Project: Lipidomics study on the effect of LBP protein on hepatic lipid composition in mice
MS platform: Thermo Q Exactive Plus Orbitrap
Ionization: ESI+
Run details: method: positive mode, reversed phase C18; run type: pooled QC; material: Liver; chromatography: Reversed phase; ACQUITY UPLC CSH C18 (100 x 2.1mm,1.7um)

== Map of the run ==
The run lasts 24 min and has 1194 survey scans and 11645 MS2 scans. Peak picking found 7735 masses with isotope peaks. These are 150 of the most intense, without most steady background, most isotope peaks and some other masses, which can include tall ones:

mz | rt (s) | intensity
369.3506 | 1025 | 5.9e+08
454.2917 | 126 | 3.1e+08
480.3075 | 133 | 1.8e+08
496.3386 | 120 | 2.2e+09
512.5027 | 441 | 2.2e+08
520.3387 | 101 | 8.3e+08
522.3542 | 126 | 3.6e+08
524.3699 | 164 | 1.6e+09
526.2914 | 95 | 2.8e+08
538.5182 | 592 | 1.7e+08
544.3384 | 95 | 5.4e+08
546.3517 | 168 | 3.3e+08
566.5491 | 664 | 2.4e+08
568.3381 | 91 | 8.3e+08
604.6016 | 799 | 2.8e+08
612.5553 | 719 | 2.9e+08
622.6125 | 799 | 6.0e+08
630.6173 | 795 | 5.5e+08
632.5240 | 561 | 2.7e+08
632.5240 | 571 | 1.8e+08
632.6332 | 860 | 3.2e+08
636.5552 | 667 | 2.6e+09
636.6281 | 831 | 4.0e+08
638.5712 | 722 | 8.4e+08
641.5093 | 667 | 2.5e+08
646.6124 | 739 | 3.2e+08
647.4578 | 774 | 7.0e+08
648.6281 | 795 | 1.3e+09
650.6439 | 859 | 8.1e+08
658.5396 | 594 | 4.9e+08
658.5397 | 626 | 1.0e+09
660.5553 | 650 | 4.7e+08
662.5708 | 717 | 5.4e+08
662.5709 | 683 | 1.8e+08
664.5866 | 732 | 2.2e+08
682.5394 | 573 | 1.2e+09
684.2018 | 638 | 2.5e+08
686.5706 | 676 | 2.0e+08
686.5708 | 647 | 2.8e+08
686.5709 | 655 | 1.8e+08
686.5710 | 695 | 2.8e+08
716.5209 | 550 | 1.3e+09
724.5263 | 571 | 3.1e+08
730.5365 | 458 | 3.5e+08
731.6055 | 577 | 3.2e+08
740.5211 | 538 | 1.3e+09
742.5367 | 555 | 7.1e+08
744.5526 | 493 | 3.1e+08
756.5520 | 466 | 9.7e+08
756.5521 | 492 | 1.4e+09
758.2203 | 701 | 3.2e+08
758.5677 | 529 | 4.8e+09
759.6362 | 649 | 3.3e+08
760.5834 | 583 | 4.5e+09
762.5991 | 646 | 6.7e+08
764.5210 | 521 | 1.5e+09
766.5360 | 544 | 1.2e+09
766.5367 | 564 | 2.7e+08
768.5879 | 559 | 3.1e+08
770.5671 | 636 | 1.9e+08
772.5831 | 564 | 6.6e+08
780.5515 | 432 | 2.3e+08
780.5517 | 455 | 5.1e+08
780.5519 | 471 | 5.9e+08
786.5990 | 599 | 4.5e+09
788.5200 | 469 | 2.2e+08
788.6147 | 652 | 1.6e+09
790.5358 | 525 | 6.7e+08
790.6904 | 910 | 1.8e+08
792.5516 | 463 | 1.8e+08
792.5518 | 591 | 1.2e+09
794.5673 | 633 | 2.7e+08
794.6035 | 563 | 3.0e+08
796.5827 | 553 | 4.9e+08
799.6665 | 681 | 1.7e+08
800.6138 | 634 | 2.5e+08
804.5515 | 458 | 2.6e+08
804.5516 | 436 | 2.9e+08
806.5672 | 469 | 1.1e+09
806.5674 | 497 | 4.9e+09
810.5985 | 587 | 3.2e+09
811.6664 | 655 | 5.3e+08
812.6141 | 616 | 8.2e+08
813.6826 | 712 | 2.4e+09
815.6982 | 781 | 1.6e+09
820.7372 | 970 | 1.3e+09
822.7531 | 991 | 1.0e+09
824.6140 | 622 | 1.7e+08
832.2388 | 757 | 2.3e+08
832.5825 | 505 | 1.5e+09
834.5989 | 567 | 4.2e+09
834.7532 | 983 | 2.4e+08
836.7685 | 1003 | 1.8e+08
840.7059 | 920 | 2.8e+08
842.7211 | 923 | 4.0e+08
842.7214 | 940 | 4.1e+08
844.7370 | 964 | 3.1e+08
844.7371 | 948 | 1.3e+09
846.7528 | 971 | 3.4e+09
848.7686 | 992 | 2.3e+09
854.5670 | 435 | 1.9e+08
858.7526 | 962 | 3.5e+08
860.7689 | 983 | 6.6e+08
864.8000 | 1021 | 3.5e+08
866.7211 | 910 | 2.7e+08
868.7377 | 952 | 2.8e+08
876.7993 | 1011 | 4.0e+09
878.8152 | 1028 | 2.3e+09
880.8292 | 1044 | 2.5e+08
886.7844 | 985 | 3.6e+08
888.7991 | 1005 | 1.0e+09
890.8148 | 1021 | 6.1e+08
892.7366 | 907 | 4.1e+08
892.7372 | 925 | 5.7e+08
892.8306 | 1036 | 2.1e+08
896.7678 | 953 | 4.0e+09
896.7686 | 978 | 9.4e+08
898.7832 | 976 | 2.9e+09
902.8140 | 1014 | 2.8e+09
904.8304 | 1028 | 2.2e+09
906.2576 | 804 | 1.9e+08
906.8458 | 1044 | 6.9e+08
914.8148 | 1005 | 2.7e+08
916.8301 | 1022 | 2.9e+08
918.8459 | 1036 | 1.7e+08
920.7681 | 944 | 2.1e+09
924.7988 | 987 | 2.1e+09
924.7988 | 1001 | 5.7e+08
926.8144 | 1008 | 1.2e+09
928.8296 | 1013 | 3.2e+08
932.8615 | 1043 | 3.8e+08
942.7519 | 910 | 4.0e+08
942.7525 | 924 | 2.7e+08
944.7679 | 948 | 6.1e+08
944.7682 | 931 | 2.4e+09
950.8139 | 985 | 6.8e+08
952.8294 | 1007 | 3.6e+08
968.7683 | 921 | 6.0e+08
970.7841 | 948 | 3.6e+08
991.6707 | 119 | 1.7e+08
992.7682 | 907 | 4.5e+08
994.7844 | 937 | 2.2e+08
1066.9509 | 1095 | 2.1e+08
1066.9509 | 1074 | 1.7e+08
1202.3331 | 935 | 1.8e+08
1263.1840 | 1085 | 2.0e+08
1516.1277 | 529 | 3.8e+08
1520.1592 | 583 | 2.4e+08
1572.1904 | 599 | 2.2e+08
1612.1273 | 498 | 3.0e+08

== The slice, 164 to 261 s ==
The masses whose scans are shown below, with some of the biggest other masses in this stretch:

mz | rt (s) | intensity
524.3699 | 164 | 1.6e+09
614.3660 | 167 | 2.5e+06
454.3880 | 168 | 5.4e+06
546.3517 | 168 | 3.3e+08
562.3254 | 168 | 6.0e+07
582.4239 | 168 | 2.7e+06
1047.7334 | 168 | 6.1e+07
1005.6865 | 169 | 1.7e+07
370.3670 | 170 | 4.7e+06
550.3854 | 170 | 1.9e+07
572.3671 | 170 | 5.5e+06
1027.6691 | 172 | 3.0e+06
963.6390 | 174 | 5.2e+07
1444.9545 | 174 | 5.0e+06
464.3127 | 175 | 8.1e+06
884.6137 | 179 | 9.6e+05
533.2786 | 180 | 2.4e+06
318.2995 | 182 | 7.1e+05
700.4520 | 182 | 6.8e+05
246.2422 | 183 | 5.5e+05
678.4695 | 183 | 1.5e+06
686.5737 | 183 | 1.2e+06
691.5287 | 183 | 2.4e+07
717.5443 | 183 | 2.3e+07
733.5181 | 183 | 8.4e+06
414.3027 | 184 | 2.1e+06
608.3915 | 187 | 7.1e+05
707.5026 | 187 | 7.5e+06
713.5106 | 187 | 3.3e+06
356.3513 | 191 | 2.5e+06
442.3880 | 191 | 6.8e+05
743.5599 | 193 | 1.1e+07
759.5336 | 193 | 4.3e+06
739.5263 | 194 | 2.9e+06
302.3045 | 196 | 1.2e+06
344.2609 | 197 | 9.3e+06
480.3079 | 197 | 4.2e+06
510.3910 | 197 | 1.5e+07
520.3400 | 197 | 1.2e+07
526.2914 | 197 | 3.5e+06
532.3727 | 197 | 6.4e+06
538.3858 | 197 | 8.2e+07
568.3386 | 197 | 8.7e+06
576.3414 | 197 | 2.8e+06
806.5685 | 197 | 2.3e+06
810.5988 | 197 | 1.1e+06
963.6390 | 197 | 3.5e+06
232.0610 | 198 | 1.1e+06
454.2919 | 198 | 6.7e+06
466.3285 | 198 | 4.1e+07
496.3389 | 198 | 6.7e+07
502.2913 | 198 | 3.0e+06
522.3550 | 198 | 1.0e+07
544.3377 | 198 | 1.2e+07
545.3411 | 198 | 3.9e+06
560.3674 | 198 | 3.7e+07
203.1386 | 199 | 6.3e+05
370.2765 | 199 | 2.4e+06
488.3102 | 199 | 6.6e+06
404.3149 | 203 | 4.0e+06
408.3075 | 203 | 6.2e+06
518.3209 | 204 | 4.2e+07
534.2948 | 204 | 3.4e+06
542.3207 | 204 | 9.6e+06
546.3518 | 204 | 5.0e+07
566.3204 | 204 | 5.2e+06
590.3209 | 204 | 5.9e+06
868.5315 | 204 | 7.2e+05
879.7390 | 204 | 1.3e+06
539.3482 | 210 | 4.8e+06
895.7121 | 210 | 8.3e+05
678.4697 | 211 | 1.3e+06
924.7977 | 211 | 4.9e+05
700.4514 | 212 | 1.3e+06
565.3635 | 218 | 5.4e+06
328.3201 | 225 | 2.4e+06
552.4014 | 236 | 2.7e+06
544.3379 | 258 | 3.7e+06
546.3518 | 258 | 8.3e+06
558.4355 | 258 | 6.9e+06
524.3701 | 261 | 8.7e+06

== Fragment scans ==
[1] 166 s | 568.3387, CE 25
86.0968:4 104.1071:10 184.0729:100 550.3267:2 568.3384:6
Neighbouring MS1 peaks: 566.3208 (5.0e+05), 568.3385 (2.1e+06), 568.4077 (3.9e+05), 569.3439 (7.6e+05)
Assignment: Likely the lipid LPC 22:6 (C30H50NO7P, [M+H]+).
Peak assignments:
- 568.3384 precursor
- 184.0729 C5H15NO4P+
- 104.1071 C5H14NO+
- 86.0968 C5H12N+

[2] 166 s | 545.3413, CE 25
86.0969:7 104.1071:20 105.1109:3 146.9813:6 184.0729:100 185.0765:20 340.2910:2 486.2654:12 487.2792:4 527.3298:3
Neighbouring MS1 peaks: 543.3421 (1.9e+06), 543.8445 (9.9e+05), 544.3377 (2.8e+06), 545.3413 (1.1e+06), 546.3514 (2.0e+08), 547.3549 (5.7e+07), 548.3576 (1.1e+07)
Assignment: Tentatively the lipid LPC 20:4 (C28H50NO7P, [M+H]+). The selected precursor is its M+1 isotope peak.

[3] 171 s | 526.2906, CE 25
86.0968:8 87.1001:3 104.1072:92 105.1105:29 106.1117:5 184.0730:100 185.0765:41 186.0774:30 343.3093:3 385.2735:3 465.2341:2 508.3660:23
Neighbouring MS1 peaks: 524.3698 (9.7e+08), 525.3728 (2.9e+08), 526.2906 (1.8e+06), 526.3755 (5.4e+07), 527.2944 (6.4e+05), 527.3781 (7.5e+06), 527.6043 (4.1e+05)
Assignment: Best ion formula, uncertain: C27H45NO7P+. This spectrum alone may not be enough to confirm it. The spectrum may be mixed.
Peak assignments:
- 184.0730 C5H15NO4P+
- 104.1072 C5H14NO+
- 86.0968 C5H12N+

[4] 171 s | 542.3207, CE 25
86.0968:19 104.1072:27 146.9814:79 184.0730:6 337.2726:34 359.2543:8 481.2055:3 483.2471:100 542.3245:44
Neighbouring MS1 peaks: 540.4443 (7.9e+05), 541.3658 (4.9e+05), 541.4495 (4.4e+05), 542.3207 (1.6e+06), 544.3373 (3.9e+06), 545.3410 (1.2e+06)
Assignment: Ion C26H50NNaO7P+, likely [M+Na]+ of C26H50NO7P; structure open. Likely class: Glycerophospholipids.
Peak assignments:
- 542.3245 precursor
- 483.2471 C23H41NaO7P+ (C3H9N lost)
- 337.2726 C19H38NaO3+
- 146.9814 C2H5NaO4P+
- 104.1072 C5H14NO+
- 86.0968 C5H12N+

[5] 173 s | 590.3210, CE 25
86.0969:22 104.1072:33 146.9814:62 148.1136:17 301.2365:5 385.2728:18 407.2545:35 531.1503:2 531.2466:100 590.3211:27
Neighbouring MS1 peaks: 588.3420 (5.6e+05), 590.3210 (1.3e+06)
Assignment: Ion formula C30H50NNaO7P+; adduct and structure open. Likely class: Glycerophospholipids.
Peak assignments:
- 590.3211 precursor
- 407.2545 C18H41NaO6P+
- 301.2365 C17H33O4+
- 146.9814 C2H5NaO4P+
- 104.1072 C5H14NO+
- 86.0969 C5H12N+

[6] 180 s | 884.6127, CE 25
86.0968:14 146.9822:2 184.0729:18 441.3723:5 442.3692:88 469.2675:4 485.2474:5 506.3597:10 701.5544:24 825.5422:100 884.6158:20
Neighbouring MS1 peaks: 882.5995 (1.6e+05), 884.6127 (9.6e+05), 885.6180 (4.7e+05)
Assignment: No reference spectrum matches. No confident formula. Losses from the precursor: C3H9N to 825.5422. Fragments with one fitting formula: 86.0968 C5H12N+.

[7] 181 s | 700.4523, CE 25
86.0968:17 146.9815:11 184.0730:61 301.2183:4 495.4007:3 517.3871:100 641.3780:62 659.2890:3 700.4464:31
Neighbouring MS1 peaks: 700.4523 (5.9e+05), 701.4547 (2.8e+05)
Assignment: Likely the lipid PC 27:1;O (C35H68NO9P, [M+Na]+).
Peak assignments:
- 700.4464 precursor
- 641.3780 C32H59NaO9P+ (C3H9N lost)
- 517.3871 C30H54NaO5+
- 146.9815 C2H5NaO4P+
- 86.0968 C5H12N+

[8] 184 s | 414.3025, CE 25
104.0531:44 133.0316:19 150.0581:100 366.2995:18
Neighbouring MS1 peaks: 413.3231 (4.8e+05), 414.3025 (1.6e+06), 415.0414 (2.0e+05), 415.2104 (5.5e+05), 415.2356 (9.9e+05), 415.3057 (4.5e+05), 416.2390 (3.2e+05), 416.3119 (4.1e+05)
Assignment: C23H43NO3S, seen as [M+H]+: FA 18:1 amide of methionine. Compound class: N-acyl amide.
Peak assignments:
- 366.2995 C22H40NO3+ (CH4S lost)
- 150.0581 C5H12NO2S+
- 133.0316 C5H9O2S+
- 104.0531 C4H10NS+

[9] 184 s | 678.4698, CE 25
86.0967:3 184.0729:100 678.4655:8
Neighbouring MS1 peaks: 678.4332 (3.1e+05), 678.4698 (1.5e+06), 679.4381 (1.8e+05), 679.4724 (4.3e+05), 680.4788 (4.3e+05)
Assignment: Appears at about the same time as scan 7, and together they fit one molecule, C35H68NO9P, as [M+Na]+ there and [M+H]+ here. That would make the ion C35H69NO9P+.
Peak assignments:
- 678.4655 precursor
- 184.0729 C5H15NO4P+

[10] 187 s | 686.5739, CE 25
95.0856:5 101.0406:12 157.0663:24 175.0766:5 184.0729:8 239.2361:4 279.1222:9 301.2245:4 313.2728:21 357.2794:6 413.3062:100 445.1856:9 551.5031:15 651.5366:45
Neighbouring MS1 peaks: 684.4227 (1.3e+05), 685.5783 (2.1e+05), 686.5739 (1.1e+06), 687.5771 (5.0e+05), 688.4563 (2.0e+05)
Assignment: Level 3: DG 16:0_24:6 | C43H72O5 | [M+NH4]+. Double-bond positions are not determined.
Peak assignments:
- 651.5366 C43H71O4+ (H2O + NH3 lost)
- 551.5031 C35H67O4+
- 413.3062 C27H41O3+
- 357.2794 C24H37O2+
- 313.2728 C19H37O3+
- 279.1222 C15H19O5+
- 175.0766 C11H11O2+
- 95.0856 C7H11+

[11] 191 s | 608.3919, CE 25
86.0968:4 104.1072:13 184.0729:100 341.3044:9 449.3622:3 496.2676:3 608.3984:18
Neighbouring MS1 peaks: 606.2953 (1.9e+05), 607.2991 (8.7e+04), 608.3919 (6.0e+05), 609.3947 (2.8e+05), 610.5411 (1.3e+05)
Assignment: Ion formula C30H59NO9P+; adduct and structure open. Likely class: Glycerophospholipids.
Peak assignments:
- 608.3984 precursor
- 341.3044 C21H41O3+
- 184.0729 C5H15NO4P+
- 104.1072 C5H14NO+
- 86.0968 C5H12N+

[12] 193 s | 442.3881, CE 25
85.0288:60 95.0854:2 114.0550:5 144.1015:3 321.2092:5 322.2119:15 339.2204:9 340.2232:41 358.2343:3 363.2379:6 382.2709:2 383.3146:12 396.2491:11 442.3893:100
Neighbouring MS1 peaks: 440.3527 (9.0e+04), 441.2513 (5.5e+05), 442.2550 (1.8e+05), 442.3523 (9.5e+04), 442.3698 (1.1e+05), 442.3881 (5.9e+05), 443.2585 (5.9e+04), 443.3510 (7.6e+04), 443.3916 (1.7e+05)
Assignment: Lipid: CAR 19:0 (C26H51NO4, [M+H]+).
Peak assignments:
- 442.3893 precursor
- 383.3146 C23H43O4+ (C3H9N lost)
- 144.1015 C7H14NO2+
- 114.0550 C5H8NO2+
- 85.0288 C4H5O2+

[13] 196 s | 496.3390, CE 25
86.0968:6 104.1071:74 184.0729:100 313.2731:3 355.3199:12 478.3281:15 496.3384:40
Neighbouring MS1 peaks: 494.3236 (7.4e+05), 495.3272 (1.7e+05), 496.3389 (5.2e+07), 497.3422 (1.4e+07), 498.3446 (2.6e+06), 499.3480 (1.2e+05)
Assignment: Ion formula C24H51NO7P+; adduct and structure open. Likely class: Glycerophospholipids.
Peak assignments:
- 496.3384 precursor
- 478.3281 C24H49NO6P+ (H2O lost)
- 355.3199 C22H43O3+
- 184.0729 C5H15NO4P+
- 104.1071 C5H14NO+
- 86.0968 C5H12N+

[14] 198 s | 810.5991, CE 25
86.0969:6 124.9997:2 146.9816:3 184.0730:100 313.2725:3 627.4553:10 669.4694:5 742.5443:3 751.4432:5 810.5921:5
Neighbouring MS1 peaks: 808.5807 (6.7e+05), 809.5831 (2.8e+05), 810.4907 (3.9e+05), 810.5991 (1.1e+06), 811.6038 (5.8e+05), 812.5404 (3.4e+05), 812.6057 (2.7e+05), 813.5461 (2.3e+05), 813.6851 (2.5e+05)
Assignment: Ion C46H85NO8P+, likely [M+H]+ of C46H84NO8P; structure open. Likely class: Glycerophospholipids.
Peak assignments:
- 184.0730 C5H15NO4P+
- 86.0969 C5H12N+

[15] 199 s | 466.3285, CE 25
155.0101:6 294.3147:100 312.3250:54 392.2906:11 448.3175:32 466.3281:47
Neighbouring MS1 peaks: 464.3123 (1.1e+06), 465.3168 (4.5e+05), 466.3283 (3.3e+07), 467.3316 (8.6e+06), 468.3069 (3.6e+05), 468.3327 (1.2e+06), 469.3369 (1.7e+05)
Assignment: Ion formula C23H49NO6P+; adduct and structure open. Likely class: Glycerophospholipids.
Peak assignments:
- 466.3281 precursor
- 448.3175 C23H47NO5P+ (H2O lost)
- 294.3147 C20H40N+
- 155.0101 C3H8O5P+

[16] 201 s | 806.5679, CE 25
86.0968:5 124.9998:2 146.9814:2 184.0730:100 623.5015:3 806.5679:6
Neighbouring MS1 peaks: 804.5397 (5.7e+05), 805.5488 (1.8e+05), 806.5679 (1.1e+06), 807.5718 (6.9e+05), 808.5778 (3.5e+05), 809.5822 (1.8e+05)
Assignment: Ion C46H81NO8P+, likely [M+H]+ of C46H80NO8P; structure open. Likely class: Glycerophospholipids.
Peak assignments:
- 806.5679 precursor
- 184.0730 C5H15NO4P+
- 86.0968 C5H12N+

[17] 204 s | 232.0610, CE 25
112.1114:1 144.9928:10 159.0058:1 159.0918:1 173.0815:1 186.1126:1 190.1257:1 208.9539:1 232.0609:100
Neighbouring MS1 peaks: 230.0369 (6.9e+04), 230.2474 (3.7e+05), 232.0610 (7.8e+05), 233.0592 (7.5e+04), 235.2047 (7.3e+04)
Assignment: [M+Na]+ of C7H15NO4S: 3[N-Morpholino]propane sulfonic acid, O=S(=O)(O)CCCN1CCOCC1, or an isomer much like it.
Peak assignments:
- 232.0609 precursor
- 144.9928 C3H6NaO3S+ (C4H9NO lost)
- 112.1114 C7H14N+
Ranked candidates for C7H15NO4S [M+Na]+:
- 3[N-Morpholino]propane sulfonic acid, O=S(=O)(O)CCCN1CCOCC1, p=0.48
- not listed, p=0.52

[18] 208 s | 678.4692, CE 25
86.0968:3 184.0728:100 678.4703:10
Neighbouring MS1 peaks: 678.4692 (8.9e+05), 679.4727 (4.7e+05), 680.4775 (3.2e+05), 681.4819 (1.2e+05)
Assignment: Ion formula C35H69NO9P+; adduct and structure open. Likely class: Glycerophospholipids.
Peak assignments:
- 678.4703 precursor
- 184.0728 C5H15NO4P+

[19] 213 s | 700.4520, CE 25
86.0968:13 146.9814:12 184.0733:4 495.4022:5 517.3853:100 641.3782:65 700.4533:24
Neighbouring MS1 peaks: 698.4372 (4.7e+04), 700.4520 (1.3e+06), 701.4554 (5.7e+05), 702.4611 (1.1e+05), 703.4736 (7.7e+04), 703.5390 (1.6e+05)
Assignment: Likely the lipid PC 27:1;O (C35H68NO9P, [M+Na]+).
Peak assignments:
- 700.4533 precursor
- 641.3782 C32H59NaO9P+ (C3H9N lost)
- 517.3853 C30H54NaO5+
- 495.4022 C28H56NaO5+
- 146.9814 C2H5NaO4P+
- 86.0968 C5H12N+

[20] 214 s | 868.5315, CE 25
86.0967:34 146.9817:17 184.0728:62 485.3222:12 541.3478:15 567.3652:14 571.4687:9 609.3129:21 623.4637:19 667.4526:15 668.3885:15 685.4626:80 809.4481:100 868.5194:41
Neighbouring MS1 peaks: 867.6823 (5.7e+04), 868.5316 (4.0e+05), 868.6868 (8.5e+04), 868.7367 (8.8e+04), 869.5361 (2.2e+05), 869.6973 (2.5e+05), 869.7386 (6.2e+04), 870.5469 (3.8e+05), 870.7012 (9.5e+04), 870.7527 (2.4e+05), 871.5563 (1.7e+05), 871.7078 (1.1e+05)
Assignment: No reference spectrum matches. No confident formula. Fragments with one fitting formula: 86.0967 C5H12N+.

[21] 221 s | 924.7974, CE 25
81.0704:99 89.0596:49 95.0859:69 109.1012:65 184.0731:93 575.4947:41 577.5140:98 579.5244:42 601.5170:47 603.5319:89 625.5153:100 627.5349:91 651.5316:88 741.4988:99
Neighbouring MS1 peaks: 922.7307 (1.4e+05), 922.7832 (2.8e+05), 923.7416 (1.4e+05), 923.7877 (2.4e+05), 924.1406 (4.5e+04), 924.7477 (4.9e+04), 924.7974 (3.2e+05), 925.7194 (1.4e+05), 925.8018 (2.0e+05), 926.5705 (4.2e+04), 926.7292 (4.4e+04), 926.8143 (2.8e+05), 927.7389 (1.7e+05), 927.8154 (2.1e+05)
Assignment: Formula only (level 4): ion C59H106NO6+; adduct uncertain.
Peak assignments:
- 627.5349 C41H71O4+
- 109.1012 C8H13+
- 95.0859 C7H11+
- 81.0704 C6H9+

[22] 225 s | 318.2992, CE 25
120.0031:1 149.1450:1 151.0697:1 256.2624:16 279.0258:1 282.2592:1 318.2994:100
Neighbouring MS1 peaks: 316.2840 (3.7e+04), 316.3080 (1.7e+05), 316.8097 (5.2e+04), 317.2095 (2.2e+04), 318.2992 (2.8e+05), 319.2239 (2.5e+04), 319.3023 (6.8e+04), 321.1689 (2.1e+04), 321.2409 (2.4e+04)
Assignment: Best ion formula, uncertain: C18H40NO3+.

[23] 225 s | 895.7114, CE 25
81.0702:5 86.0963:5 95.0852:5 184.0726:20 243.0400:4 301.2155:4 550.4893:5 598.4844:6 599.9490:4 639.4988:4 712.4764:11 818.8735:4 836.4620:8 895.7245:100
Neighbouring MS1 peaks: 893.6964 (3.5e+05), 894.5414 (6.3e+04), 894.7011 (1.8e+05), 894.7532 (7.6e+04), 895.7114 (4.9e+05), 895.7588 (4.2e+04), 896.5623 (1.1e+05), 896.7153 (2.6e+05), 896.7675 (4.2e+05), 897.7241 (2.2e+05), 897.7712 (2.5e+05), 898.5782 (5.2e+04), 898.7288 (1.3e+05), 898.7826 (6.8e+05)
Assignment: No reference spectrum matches. No confident formula. Fragments with one fitting formula: 95.0852 C7H11+, 86.0963 C5H12N+, 81.0702 C6H9+.

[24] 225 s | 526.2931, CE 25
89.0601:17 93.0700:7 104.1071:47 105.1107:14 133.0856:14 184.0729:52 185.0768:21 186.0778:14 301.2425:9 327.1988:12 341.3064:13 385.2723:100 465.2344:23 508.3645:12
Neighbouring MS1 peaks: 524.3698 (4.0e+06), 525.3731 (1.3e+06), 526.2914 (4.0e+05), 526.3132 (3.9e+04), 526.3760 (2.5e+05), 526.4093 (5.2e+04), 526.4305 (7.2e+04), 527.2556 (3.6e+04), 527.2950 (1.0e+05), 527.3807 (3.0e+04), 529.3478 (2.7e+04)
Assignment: Best ion formula, uncertain: C27H45NO7P+. The spectrum may be mixed.

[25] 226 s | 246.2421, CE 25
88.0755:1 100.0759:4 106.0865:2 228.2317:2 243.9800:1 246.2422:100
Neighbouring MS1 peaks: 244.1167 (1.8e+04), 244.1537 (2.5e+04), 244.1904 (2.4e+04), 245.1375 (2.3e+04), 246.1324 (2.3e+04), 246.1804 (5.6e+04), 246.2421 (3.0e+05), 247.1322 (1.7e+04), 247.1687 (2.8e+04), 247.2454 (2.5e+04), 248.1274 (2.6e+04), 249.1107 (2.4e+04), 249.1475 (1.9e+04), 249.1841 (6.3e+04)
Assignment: Ion formula C14H32NO2+; adduct and structure open.
Peak assignments:
- 246.2422 precursor
- 228.2317 C14H30NO+ (H2O lost)

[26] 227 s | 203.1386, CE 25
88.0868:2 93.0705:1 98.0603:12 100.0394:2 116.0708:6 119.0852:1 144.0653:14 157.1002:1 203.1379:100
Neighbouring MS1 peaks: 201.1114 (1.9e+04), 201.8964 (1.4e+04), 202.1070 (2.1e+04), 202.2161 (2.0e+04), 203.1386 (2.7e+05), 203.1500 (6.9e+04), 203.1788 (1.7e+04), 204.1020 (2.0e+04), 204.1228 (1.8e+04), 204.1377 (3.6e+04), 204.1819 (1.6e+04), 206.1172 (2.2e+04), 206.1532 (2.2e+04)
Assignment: Ion formula C9H19N2O3+; adduct and structure open.
Peak assignments:
- 203.1379 precursor
- 144.0653 C6H10NO3+ (C3H9N lost)
- 116.0708 C5H10NO2+ (C4H9NO lost)
- 100.0394 C4H6NO2+
- 98.0603 C5H8NO+
- 93.0705 C7H9+

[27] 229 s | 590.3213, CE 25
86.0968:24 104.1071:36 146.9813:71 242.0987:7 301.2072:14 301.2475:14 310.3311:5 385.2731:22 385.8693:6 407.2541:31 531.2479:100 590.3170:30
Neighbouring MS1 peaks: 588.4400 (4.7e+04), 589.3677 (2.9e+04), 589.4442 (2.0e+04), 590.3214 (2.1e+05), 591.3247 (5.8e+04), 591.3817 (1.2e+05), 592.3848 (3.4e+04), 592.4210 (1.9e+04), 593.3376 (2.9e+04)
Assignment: Tentatively the lipid LPC 22:6 (C30H50NO7P, [M+Na]+).
Peak assignments:
- 590.3170 precursor
- 531.2479 C27H41NaO7P+ (C3H9N lost)
- 407.2541 C18H41NaO6P+
- 146.9813 C2H5NaO4P+
- 104.1071 C5H14NO+
- 86.0968 C5H12N+

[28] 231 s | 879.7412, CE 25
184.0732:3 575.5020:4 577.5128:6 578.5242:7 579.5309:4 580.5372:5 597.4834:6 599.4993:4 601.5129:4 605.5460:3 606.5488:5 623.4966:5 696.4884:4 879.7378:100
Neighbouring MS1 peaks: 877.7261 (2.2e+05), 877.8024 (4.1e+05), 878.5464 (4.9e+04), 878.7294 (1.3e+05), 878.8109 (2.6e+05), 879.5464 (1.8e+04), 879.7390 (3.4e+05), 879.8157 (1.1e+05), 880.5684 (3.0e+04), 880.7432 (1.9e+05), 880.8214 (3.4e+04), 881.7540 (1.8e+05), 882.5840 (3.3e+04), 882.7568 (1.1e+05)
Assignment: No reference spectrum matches. No confident formula.

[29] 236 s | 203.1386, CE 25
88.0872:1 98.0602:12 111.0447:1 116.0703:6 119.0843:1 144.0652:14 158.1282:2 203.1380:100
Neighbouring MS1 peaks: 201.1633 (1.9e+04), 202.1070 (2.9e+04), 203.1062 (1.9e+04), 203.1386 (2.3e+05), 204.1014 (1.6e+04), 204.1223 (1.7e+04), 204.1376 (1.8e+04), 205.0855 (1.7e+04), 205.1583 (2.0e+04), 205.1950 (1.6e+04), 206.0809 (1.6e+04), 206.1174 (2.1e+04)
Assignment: Best ion formula, uncertain: C9H19N2O3+.
Peak assignments:
- 203.1380 precursor
- 144.0652 C6H10NO3+ (C3H9N lost)
- 116.0703 C5H10NO2+ (C4H9NO lost)
- 111.0447 C6H7O2+
- 98.0602 C5H8NO+
Ranked candidates for C9H19N2O3 [M]+:
- C[N+](C)(C)CCCC(=O)NCC(=O)O (in silico), p=0.07
- CC(NC(=O)CC[N+](C)(C)C)C(=O)O (in silico), p=0.04
- C[N+](C)(C)CC(=O)NCCCC(=O)O (in silico), p=0.04
- not listed, p=0.85

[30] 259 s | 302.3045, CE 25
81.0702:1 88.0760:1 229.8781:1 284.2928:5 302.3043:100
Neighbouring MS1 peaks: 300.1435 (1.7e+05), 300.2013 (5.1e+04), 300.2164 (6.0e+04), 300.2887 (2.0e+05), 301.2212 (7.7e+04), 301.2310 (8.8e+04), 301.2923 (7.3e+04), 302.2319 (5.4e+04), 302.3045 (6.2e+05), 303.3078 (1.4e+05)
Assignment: Ion formula C18H40NO2+; adduct and structure open. This scan alone may not settle the call.

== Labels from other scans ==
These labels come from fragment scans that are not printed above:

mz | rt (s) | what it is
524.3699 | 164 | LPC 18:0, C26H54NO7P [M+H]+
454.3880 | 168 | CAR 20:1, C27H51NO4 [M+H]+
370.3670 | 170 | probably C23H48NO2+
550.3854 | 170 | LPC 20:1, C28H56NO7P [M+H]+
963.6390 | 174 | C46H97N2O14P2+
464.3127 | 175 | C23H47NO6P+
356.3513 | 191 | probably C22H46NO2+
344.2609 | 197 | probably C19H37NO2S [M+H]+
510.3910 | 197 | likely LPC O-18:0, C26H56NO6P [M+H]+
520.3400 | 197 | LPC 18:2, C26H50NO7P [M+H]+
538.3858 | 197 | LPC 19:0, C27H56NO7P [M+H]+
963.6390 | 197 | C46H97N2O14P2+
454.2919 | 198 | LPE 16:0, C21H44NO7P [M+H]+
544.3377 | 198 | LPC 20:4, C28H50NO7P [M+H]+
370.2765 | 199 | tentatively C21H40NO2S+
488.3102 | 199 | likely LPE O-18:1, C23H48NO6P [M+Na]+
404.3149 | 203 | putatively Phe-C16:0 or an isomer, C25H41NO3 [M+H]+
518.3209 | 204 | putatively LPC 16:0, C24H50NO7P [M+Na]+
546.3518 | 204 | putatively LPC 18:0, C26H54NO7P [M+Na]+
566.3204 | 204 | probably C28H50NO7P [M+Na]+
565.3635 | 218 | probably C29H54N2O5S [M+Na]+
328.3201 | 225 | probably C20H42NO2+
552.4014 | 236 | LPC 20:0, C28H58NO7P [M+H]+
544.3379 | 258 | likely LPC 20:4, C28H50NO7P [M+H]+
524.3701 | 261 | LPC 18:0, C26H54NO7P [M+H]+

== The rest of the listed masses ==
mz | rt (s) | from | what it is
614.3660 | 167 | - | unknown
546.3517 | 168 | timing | probably [M+Na]+ of the molecule that gives 524.3699 (LPC 18:0)
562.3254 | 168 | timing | probably [M+K]+ of the molecule that gives 524.3699 (LPC 18:0)
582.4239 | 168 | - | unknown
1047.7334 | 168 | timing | probably [2M+H]+ of the molecule that gives 524.3699 (LPC 18:0)
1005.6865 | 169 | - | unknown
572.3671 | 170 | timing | probably [M+Na]+ of the molecule that gives 550.3854 (LPC 20:1)
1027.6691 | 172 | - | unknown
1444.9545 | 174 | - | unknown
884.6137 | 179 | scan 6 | unknown
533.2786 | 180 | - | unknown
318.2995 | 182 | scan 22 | tentatively C18H40NO3+
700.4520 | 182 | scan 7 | likely PC 27:1;O, C35H68NO9P [M+Na]+
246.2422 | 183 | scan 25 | C14H32NO2+
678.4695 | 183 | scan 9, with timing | probably [M+H]+ of the molecule that gives 700.4520 (likely PC 27:1;O)
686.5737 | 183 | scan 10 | DG 16:0_24:6, C43H72O5 [M+NH4]+
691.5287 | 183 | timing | probably [M+Na]+ of the molecule that gives 686.5737 (DG 16:0_24:6)
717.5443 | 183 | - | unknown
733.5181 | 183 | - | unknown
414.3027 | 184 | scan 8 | putatively FA 18:1 amide of methionine, C23H43NO3S [M+H]+
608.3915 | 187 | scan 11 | C30H59NO9P+
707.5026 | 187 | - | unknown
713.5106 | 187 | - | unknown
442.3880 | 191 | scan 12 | CAR 19:0, C26H51NO4 [M+H]+
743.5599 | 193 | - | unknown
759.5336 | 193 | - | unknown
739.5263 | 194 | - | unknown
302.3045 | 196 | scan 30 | probably C18H40NO2+
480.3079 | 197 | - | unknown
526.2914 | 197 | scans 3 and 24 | tentatively C27H45NO7P+ (the spectrum may be mixed)
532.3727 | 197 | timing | probably [M+Na]+ of the molecule that gives 510.3910 (likely LPC O-18:0)
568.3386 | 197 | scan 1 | likely LPC 22:6, C30H50NO7P [M+H]+
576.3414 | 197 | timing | probably [M+K]+ of the molecule that gives 538.3858 (LPC 19:0)
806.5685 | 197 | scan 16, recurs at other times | probably C46H80NO8P [M+H]+ (perhaps background, or a peak's tail)
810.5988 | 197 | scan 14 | probably C46H84NO8P [M+H]+
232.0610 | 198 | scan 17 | 3[N-Morpholino]propane sulfonic acid or an isomer, C7H15NO4S [M+Na]+, usually a lab contaminant
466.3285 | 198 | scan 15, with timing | probably [M+H]+ of the molecule that gives 488.3102 (likely LPE O-18:1)
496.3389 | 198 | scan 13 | C24H51NO7P+
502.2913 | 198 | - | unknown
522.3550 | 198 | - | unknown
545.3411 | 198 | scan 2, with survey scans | probably an isotope peak of 544.3377
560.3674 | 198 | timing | probably [M+Na]+ of the molecule that gives 538.3858 (LPC 19:0)
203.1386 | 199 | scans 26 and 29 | C9H19N2O3+
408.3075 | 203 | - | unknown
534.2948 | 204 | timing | probably [M+K]+ of the molecule that gives 518.3209 (putatively LPC 16:0)
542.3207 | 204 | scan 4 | probably C26H50NO7P [M+Na]+
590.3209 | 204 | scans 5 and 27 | tentatively LPC 22:6, C30H50NO7P [M+Na]+
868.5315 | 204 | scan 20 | unknown
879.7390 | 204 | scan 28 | unknown
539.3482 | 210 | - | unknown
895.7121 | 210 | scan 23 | unknown
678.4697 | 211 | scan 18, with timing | probably [M+H]+ of the molecule that gives 700.4514 (likely PC 27:1;O)
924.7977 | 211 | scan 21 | C59H106NO6+
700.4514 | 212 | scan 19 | likely PC 27:1;O, C35H68NO9P [M+Na]+
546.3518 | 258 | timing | probably [M+Na]+ of the molecule that gives 524.3701 (LPC 18:0)
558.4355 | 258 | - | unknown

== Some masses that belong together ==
- At 164 s, 4 masses probably come from one molecule, LPC 18:0 (C26H54NO7P): 524.3699 [M+H]+, 546.3517 [M+Na]+, 562.3254 [M+K]+ and 1047.7334 [2M+H]+.
- At 170 s, 2 masses probably come from one molecule, LPC 20:1 (C28H56NO7P): 550.3854 [M+H]+ and 572.3671 [M+Na]+.
- At 182 s, 2 masses probably come from one molecule, likely PC 27:1;O (C35H68NO9P): 700.4520 [M+Na]+ and 678.4695 [M+H]+.
- At 183 s, 2 masses probably come from one molecule, DG 16:0_24:6 (C43H72O5): 686.5737 [M+NH4]+ and 691.5287 [M+Na]+.
- At 197 s, 3 masses probably come from one molecule, LPC 19:0 (C27H56NO7P): 538.3858 [M+H]+, 560.3674 [M+Na]+ and 576.3414 [M+K]+.
- At 197 s, 2 masses probably come from one molecule, likely LPC O-18:0 (C26H56NO6P): 510.3910 [M+H]+ and 532.3727 [M+Na]+.
- At 199 s, 2 masses probably come from one molecule, likely LPE O-18:1 (C23H48NO6P): 488.3102 [M+Na]+ and 466.3285 [M+H]+.
- At 204 s, 2 masses probably come from one molecule, putatively LPC 16:0 (C24H50NO7P): 518.3209 [M+Na]+ and 534.2948 [M+K]+.
- At 212 s, 2 masses probably come from one molecule, likely PC 27:1;O (C35H68NO9P): 700.4514 [M+Na]+ and 678.4697 [M+H]+.
- At 261 s, 2 masses probably come from one molecule, LPC 18:0 (C26H54NO7P): 524.3701 [M+H]+ and 546.3518 [M+Na]+.